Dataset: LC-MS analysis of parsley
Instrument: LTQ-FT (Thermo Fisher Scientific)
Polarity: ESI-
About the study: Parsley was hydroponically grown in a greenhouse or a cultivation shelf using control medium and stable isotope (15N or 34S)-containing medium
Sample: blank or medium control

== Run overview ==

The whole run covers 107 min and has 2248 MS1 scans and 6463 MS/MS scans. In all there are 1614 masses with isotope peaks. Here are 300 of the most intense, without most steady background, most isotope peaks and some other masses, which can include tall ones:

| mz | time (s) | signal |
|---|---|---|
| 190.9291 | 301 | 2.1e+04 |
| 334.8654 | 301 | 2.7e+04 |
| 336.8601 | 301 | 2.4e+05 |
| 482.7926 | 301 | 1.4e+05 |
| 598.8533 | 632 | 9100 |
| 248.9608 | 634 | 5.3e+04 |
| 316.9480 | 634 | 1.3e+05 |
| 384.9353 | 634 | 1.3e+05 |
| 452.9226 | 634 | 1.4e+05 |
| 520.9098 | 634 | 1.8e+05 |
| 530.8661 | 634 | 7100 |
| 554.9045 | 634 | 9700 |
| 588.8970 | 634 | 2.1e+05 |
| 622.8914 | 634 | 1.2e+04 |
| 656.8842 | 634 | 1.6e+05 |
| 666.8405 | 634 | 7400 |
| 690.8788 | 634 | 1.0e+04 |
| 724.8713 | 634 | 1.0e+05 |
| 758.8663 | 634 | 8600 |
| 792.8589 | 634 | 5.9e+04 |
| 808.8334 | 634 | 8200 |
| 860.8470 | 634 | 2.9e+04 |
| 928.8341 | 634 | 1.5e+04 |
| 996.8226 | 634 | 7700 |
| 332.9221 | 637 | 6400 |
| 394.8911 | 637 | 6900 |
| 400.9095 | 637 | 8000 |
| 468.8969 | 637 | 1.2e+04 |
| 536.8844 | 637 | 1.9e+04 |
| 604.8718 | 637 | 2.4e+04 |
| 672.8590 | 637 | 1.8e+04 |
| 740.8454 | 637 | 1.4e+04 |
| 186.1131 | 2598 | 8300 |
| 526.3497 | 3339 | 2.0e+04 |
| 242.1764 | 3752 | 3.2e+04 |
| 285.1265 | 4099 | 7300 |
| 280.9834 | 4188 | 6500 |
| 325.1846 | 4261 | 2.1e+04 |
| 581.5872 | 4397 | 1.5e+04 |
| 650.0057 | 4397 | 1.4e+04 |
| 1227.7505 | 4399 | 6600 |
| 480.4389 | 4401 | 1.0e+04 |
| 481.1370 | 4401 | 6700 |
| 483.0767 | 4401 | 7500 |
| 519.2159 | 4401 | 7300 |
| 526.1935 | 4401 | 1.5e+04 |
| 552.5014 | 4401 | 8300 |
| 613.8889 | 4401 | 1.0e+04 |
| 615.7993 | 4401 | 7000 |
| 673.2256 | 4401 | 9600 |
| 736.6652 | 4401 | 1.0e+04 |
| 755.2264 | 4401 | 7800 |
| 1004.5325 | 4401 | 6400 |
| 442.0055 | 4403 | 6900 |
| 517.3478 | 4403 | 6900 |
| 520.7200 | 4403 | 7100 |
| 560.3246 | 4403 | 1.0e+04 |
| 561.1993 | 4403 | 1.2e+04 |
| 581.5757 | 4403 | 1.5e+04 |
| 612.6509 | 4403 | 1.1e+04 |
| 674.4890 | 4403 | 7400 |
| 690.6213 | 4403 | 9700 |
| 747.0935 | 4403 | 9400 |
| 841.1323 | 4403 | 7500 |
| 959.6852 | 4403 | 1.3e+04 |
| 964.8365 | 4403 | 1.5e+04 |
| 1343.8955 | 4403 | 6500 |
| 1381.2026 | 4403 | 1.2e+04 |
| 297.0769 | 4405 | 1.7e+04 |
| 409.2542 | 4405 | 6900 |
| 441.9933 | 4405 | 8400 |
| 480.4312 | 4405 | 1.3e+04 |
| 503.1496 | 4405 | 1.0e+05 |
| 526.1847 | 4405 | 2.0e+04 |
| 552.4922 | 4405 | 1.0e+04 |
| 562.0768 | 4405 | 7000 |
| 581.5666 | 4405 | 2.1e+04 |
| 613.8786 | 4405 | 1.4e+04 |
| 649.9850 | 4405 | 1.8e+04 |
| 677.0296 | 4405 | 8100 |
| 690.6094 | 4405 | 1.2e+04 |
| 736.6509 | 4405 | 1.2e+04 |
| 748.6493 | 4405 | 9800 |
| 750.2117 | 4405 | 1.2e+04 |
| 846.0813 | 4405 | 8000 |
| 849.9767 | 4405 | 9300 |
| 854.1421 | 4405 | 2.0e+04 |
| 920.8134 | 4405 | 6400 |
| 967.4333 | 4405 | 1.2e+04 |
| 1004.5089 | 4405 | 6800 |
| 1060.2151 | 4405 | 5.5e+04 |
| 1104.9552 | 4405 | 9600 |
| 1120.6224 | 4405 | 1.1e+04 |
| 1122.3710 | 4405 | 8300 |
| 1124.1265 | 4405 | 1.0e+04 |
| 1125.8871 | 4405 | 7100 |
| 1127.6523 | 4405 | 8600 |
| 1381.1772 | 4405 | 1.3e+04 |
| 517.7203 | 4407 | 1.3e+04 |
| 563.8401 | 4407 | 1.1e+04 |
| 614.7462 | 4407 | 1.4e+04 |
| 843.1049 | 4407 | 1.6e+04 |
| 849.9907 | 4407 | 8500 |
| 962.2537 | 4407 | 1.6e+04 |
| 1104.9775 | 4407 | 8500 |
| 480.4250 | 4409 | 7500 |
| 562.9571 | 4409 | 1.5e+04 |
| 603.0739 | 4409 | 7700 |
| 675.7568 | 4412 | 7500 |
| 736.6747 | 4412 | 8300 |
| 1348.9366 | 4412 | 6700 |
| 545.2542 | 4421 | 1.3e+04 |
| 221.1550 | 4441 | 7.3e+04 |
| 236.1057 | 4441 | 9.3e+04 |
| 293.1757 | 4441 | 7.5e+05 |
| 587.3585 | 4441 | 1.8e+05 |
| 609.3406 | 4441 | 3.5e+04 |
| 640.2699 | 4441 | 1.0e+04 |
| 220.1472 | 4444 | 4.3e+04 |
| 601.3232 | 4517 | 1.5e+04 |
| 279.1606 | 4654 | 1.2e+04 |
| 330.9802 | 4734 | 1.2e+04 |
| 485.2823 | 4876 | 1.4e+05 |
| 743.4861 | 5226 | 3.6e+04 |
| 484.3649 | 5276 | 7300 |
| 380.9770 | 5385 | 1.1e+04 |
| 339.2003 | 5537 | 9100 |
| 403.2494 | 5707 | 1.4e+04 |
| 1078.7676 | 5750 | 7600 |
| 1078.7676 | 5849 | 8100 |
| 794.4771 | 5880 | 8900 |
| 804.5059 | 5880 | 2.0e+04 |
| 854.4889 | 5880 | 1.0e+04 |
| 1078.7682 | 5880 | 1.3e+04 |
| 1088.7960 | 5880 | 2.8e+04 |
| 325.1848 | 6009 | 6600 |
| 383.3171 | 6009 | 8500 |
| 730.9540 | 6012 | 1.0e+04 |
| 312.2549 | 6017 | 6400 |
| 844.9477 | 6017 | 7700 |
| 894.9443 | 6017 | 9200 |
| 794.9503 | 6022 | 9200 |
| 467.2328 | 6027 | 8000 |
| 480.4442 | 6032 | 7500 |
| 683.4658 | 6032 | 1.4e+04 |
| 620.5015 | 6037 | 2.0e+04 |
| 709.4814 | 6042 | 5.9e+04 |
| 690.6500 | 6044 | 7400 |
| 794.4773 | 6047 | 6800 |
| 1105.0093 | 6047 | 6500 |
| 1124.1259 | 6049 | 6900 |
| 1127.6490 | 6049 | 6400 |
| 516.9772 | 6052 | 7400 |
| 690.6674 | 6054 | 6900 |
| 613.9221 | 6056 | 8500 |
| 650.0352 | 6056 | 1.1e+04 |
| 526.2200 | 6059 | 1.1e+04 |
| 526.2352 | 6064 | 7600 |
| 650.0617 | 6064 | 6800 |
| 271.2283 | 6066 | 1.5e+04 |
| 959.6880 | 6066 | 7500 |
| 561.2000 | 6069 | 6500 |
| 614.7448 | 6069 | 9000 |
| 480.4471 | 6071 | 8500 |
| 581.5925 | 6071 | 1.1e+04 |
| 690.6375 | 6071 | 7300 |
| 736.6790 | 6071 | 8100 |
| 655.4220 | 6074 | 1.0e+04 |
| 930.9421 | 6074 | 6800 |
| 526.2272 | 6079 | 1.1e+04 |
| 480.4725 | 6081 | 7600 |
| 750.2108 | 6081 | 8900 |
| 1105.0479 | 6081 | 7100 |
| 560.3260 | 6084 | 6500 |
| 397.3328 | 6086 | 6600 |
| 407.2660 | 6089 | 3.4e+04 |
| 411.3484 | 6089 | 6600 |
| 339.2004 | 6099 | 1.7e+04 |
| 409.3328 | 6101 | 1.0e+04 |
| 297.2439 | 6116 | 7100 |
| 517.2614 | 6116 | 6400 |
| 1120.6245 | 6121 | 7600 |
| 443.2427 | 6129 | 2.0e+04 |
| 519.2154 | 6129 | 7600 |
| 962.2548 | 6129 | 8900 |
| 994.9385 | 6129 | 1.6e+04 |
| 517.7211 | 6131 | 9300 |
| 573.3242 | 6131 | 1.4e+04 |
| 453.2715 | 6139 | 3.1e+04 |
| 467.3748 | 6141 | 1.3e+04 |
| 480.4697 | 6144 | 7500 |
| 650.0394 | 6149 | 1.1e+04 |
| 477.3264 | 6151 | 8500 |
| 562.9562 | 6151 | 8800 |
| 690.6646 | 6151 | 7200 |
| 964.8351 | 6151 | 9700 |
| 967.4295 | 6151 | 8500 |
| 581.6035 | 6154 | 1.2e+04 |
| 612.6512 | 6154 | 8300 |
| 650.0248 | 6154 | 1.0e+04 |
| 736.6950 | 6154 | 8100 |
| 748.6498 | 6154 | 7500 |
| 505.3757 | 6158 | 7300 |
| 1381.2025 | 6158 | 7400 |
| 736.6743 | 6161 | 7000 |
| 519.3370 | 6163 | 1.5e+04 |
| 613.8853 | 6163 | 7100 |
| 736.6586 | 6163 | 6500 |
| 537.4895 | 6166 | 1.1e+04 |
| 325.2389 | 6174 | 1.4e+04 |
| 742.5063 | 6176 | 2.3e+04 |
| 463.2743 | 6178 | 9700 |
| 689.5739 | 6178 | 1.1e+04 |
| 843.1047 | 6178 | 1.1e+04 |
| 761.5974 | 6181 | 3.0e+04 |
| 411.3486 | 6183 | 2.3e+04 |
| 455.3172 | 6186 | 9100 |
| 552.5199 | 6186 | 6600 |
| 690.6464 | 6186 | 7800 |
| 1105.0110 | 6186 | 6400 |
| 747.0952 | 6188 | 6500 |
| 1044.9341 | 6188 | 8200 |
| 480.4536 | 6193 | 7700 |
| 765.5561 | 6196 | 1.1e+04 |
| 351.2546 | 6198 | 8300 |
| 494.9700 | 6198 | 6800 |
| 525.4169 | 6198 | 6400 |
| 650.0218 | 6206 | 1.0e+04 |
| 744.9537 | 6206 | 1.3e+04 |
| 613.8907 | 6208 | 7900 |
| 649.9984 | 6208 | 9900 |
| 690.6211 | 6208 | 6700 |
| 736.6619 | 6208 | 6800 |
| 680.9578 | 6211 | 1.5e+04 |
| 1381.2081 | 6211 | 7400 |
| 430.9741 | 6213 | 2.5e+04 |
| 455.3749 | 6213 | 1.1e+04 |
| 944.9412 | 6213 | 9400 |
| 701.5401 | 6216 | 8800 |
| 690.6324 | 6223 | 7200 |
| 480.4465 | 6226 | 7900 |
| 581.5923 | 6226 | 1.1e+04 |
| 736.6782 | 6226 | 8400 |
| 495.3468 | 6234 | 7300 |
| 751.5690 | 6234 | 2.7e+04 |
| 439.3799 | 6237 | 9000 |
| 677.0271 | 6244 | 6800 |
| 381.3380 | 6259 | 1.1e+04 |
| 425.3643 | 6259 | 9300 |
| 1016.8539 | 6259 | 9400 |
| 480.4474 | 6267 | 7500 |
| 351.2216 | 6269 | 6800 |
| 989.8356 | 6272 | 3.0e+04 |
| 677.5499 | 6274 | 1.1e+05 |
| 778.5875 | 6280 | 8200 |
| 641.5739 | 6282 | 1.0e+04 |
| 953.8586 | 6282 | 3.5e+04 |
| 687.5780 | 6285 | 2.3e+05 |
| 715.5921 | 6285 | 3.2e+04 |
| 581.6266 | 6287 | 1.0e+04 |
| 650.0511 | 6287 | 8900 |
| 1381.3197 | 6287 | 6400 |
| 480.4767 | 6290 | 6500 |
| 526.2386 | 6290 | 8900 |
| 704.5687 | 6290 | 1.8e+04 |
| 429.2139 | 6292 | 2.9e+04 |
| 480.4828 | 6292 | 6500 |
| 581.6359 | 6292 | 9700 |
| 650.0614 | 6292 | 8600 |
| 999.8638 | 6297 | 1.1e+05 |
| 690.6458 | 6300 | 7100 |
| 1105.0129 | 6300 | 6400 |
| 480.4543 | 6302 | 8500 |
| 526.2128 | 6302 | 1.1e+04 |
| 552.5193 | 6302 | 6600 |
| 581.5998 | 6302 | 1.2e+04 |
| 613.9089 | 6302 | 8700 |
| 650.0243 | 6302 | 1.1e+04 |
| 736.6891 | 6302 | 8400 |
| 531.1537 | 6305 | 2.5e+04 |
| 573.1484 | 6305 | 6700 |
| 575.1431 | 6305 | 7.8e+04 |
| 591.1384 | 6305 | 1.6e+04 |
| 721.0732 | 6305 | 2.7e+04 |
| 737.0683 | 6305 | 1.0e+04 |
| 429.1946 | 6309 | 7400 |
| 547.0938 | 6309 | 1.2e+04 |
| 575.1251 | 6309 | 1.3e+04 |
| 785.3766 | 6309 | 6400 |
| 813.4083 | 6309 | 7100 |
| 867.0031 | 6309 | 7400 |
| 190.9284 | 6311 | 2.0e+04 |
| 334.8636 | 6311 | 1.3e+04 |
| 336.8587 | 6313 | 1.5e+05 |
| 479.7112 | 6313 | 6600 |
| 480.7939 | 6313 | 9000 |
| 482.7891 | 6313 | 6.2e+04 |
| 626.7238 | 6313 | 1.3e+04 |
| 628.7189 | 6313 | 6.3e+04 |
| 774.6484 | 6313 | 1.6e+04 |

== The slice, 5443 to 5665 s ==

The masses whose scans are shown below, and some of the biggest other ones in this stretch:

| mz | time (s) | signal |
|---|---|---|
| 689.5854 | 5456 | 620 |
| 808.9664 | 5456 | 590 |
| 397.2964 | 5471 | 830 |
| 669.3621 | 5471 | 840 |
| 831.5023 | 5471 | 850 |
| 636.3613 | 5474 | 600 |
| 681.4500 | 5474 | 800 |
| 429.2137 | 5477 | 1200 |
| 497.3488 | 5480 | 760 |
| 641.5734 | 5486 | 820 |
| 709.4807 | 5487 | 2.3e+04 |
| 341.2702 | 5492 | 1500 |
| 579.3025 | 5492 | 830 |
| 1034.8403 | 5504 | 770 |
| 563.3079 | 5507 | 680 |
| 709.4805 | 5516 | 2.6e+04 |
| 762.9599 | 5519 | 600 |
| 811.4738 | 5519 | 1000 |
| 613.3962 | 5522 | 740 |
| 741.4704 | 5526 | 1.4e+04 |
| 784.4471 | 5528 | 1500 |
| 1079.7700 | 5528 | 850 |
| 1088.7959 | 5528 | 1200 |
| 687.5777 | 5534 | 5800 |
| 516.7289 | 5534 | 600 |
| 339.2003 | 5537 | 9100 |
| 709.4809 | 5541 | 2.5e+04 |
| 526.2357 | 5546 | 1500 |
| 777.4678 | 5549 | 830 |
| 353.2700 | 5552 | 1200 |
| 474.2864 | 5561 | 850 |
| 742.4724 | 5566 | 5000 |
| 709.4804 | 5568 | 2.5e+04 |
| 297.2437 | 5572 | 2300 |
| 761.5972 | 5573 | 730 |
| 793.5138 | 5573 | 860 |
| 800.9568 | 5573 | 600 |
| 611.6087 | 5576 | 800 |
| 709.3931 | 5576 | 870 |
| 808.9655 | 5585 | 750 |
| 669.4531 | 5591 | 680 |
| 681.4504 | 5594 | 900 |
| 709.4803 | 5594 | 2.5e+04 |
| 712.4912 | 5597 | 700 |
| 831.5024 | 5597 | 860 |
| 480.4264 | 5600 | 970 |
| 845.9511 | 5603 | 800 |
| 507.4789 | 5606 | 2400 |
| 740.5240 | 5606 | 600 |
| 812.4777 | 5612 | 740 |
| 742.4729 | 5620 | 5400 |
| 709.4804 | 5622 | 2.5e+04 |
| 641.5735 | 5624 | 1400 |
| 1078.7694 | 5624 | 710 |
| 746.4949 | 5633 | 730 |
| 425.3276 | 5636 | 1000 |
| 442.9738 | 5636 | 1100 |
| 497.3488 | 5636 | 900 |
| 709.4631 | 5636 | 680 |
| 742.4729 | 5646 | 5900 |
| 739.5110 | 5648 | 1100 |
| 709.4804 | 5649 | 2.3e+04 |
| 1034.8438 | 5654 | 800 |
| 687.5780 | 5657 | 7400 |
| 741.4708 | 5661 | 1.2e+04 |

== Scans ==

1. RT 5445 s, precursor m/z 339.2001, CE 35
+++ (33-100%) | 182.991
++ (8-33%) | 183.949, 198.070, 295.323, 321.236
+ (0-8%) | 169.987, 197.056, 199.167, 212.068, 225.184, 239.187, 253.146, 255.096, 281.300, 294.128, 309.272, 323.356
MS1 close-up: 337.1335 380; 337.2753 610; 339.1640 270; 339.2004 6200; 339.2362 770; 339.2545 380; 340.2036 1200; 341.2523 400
Tentative formulas, best first: C19H31O3S-, score 0.21.

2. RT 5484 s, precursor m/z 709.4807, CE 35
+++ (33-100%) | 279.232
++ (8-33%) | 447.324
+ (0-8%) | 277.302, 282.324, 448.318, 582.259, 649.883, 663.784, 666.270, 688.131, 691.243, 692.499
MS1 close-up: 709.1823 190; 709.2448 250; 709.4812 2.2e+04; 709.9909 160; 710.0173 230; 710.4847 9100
Tentatively CCCCCC=CCC=CCCCCCCCC(=O)OCC(COP(=O)(O)OC)OC(=O)CCCCCCCC=CCC=CCCCCC or a related isomer (C40H71O8P, [M-H]-).
Peaks:
447.324 C24H48O5P-
279.232 C18H31O2-
Structure candidates for C40H71O8P [M-H]-, most likely first:
CCCCCC=CCC=CCCCCCCCC(=O)OCC(COP(=O)(O)OC)OC(=O)CCCCCCCC=CCC=CCCCCC, p=0.25
none of these, p=0.75

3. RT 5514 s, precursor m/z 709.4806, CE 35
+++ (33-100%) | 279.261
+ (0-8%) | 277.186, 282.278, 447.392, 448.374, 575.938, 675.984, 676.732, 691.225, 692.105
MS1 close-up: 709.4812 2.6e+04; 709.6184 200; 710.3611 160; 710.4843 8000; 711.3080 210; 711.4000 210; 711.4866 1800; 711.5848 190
Best ion formula, uncertain: C40H70O8P-. This scan alone may not settle the call. Much of the strong signal is not assigned to this ion.

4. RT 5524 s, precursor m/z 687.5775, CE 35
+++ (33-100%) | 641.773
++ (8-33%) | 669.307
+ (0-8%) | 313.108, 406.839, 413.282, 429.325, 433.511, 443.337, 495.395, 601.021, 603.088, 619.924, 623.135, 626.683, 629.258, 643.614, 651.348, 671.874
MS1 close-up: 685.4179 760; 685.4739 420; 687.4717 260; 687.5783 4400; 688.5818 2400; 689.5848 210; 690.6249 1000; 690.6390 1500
Best ion formula, uncertain: C40H79O8-. Much of the strong signal is not assigned to this ion.

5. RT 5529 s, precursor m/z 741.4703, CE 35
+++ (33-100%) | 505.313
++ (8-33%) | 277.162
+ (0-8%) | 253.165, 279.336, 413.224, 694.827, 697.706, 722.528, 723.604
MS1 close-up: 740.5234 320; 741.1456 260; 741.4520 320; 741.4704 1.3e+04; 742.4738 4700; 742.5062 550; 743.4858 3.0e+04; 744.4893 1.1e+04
Unassigned.

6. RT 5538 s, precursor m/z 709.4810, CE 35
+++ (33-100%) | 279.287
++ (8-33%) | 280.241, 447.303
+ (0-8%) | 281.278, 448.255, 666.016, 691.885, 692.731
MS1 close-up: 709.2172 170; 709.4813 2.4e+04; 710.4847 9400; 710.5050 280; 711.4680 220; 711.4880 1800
Best ion formula, uncertain: C40H70O8P-. This scan alone may not settle the call. Much of the strong signal is not assigned to this ion.

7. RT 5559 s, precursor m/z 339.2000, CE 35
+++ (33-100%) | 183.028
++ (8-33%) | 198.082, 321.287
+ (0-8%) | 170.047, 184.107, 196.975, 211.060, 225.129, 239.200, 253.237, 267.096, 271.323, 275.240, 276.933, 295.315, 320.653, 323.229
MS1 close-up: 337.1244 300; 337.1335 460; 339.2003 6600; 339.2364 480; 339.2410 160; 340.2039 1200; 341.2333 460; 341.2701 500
Tentative formulas, best first: C19H31O3S-, score 0.15.

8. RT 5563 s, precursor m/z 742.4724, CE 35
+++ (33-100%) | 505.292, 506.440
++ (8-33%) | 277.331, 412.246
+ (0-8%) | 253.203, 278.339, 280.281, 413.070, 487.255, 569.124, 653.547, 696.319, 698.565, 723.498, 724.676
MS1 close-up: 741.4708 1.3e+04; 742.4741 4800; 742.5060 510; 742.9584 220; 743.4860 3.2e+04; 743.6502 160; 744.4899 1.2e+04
Tentative formulas, best first: C39H68NO12-, score 0.19.

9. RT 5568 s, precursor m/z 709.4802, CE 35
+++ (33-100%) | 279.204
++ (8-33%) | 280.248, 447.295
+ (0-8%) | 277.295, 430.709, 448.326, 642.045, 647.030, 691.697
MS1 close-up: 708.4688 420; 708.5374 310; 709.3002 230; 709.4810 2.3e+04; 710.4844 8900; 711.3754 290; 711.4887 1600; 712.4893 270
Best ion formula, uncertain: C40H70O8P-. This scan alone may not settle the call. Much of the strong signal is not assigned to this ion.

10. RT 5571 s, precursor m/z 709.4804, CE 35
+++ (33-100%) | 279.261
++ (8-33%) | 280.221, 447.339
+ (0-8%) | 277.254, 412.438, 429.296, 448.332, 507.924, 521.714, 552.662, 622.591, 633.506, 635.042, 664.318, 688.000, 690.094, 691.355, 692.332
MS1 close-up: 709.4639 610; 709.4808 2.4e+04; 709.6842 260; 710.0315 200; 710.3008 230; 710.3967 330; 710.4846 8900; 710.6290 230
Best ion formula, uncertain: C40H70O8P-. This scan alone may not settle the call. Much of the strong signal is not assigned to this ion.

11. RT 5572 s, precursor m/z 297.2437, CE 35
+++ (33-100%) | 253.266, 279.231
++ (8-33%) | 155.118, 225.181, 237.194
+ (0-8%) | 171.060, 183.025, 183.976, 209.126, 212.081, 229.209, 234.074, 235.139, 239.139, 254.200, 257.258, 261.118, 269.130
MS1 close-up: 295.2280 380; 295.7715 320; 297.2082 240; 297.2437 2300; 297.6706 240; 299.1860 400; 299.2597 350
Best ion formula, uncertain: C18H33O3-.

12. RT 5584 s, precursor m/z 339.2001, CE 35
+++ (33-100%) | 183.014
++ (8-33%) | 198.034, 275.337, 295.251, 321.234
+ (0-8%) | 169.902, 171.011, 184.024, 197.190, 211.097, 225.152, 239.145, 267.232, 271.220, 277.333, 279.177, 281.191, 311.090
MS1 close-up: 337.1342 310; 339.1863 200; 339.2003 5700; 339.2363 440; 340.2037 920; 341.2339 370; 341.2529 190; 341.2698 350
Best ion formula, uncertain: C19H31O3S-. Much of the strong signal is not assigned to this ion.

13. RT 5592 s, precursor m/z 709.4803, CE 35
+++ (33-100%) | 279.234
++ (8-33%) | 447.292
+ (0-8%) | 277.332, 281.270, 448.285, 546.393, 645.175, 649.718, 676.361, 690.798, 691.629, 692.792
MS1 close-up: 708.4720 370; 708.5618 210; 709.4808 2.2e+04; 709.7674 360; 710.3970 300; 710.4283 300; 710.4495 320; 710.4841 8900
Tentatively CCCCCC=CCC=CCCCCCCCC(=O)OCC(COP(=O)(O)OC)OC(=O)CCCCCCCC=CCC=CCCCCC or a related isomer (C40H71O8P, [M-H]-).
Peaks:
279.234 C18H31O2-

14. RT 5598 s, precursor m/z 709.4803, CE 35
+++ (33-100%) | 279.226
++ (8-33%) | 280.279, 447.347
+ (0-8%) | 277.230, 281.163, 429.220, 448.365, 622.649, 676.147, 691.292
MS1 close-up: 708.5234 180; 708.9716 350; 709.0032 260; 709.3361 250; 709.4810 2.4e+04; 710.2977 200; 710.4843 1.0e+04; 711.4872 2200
Best ion formula, uncertain: C40H70O8P-. This scan alone may not settle the call.
Peaks:
447.347 C28H47O4-
Structure candidates for C40H71O8P [M-H]-, most likely first:
CCCCC=CCC=CCCCCCCCC(=O)OCC(COP(=O)(O)OCC)OC(=O)CCCCCCCC=CCC=CCCCCC, p=0.07
CCCCCC=CCC=CCCCCCCCC(=O)OCC(COP(=O)(O)OC)OC(=O)CCCCCCCC=CCC=CCCCCC, p=0.04
none of these, p=0.89

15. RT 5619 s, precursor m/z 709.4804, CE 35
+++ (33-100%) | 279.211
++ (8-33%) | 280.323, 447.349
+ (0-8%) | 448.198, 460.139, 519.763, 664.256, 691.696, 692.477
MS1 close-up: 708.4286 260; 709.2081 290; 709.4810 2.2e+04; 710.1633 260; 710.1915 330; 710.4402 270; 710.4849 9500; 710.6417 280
Likely formula C40H71O8P ([M-H]-, ion C40H70O8P-). Likely class: Glycerophospholipids. This scan alone may not settle the call.
Peaks:
447.349 C28H47O4-
279.211 C21H27-

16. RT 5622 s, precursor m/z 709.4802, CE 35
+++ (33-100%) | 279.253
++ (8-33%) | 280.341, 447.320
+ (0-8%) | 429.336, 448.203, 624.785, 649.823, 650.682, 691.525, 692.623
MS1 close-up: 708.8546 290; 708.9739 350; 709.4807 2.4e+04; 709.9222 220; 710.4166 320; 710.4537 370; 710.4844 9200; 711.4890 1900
Best ion formula, uncertain: C40H70O8P-. This scan alone may not settle the call. Much of the strong signal is not assigned to this ion.

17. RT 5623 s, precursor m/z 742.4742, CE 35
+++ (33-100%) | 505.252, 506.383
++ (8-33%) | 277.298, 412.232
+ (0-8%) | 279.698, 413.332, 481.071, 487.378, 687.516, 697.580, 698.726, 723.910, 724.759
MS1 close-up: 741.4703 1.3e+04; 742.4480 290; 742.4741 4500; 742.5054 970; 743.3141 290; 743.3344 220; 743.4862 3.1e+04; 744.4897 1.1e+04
Tentative formulas, best first: C39H68NO12-, score 0.57.

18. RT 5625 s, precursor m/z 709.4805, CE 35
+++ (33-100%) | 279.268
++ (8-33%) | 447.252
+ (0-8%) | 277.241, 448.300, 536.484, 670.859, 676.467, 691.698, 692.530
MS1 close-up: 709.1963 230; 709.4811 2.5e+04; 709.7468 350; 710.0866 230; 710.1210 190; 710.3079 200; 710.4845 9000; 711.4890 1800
Best ion formula, uncertain: C40H70O8P-. This scan alone may not settle the call.

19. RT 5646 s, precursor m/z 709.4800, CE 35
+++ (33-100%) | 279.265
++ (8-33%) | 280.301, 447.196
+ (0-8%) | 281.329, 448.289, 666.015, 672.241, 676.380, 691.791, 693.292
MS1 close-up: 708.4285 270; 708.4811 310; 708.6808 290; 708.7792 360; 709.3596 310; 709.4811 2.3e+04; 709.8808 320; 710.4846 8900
Best ion formula, uncertain: C40H70O8P-. This scan alone may not settle the call. Much of the strong signal is not assigned to this ion.

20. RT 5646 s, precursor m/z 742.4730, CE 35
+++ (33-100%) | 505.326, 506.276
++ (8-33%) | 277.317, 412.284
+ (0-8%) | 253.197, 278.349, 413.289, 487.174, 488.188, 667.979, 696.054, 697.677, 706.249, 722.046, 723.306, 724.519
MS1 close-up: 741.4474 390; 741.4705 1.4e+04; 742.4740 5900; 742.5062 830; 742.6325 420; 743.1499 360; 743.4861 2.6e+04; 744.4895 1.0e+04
Tentative formulas, best first: C39H68NO12-, score 0.46.

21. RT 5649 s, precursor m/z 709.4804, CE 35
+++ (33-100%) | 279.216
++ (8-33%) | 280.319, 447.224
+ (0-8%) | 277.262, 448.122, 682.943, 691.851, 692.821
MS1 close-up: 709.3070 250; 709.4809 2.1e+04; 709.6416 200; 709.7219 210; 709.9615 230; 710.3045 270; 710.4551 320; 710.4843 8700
Best ion formula, uncertain: C40H70O8P-. This scan alone may not settle the call.

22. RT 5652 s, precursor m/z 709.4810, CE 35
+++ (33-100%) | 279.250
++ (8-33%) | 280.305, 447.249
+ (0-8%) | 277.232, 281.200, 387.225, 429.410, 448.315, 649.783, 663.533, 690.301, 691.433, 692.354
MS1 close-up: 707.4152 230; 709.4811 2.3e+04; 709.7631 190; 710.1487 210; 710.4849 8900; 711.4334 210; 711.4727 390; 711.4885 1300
Best ion formula, uncertain: C40H70O8P-. This scan alone may not settle the call. Much of the strong signal is not assigned to this ion.

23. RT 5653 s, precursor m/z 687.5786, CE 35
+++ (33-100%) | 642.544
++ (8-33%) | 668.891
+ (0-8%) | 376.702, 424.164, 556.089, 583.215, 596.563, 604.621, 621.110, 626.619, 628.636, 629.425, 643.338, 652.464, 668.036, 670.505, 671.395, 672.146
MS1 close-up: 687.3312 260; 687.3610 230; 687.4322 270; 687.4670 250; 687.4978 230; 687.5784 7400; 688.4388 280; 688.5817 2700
Tentative formulas, best first: C40H79O8-, score 0.15.

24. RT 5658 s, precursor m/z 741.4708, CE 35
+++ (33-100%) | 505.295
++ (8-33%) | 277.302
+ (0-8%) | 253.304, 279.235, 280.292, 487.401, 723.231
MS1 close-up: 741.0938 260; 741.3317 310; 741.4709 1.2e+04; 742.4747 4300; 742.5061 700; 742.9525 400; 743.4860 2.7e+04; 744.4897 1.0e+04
Best ion formula, uncertain: C40H70O10P-.
Peaks:
505.295 C25H46O8P-

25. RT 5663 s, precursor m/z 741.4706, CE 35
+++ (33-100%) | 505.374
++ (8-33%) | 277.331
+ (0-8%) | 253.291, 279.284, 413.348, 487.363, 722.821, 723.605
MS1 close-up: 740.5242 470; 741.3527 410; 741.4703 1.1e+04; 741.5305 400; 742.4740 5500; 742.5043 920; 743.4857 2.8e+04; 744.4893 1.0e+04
Tentative formulas, best first: C40H70O10P-, score 0.80. If right, neutral C40H71O10P, [M-H]-.

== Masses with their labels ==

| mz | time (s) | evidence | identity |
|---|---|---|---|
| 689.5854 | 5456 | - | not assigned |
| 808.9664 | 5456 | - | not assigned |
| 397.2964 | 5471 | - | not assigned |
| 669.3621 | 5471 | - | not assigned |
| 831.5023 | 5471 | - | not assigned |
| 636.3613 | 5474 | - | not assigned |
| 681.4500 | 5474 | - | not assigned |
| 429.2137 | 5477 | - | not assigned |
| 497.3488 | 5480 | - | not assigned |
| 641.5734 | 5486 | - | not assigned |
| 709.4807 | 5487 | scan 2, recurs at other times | tentatively CCCCCC=CCC=CCCCCCCCC(=O)OCC(COP(=O)(O)OC)OC(=O)CCCCCCCC=CCC=CCCCCC or an isomer, C40H71O8P [M-H]- (perhaps background, or a peak's tail) |
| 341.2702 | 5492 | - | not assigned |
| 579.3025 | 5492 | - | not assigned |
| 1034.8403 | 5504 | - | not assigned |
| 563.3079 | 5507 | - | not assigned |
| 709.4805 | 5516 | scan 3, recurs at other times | tentatively C40H70O8P- (the spectrum may be mixed) (perhaps background, or a peak's tail) |
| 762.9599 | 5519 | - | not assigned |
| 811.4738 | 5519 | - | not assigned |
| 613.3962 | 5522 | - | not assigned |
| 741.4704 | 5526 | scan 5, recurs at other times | not assigned (perhaps background, or a peak's tail) |
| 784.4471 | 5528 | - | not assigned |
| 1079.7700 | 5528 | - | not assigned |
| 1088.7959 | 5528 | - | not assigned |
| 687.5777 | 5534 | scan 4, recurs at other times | tentatively C40H79O8- (the spectrum may be mixed) (perhaps background, or a peak's tail) |
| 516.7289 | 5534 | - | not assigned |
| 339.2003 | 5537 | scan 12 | tentatively C19H31O3S- (the spectrum may be mixed) |
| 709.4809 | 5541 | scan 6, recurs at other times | tentatively C40H70O8P- (the spectrum may be mixed) (perhaps background, or a peak's tail) |
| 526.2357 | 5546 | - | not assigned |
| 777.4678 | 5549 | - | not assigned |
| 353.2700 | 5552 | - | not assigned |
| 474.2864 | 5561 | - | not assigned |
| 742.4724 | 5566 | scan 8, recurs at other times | not assigned (perhaps background, or a peak's tail) |
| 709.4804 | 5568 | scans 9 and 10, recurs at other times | tentatively C40H70O8P- (the spectrum may be mixed) (perhaps background, or a peak's tail) |
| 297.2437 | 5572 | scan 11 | tentatively C18H33O3- |
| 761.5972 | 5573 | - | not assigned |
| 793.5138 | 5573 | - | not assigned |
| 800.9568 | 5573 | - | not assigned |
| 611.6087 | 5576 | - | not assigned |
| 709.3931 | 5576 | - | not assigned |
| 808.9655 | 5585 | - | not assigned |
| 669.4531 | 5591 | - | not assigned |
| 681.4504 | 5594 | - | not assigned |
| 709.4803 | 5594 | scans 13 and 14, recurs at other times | tentatively CCCCCC=CCC=CCCCCCCCC(=O)OCC(COP(=O)(O)OC)OC(=O)CCCCCCCC=CCC=CCCCCC or an isomer, C40H71O8P [M-H]- (perhaps background, or a peak's tail) |
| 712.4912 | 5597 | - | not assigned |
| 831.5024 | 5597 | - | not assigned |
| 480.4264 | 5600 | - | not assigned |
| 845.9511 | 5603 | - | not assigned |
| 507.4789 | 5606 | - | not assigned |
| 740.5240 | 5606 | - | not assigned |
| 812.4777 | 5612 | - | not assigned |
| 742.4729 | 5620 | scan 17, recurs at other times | not assigned (perhaps background, or a peak's tail) |
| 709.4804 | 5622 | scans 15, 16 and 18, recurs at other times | probably C40H71O8P [M-H]- (perhaps background, or a peak's tail) |
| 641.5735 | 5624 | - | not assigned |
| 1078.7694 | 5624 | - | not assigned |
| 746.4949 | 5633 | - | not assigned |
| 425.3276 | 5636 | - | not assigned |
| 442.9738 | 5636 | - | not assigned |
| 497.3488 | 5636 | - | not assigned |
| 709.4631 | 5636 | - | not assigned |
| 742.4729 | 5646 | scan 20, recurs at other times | not assigned (perhaps background, or a peak's tail) |
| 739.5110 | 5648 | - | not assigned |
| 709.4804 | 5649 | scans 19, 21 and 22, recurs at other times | tentatively C40H70O8P- (the spectrum may be mixed) (perhaps background, or a peak's tail) |
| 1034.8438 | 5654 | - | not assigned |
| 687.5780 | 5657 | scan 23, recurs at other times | not assigned (perhaps background, or a peak's tail) |
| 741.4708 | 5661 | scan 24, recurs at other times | tentatively C40H70O10P- (perhaps background, or a peak's tail) |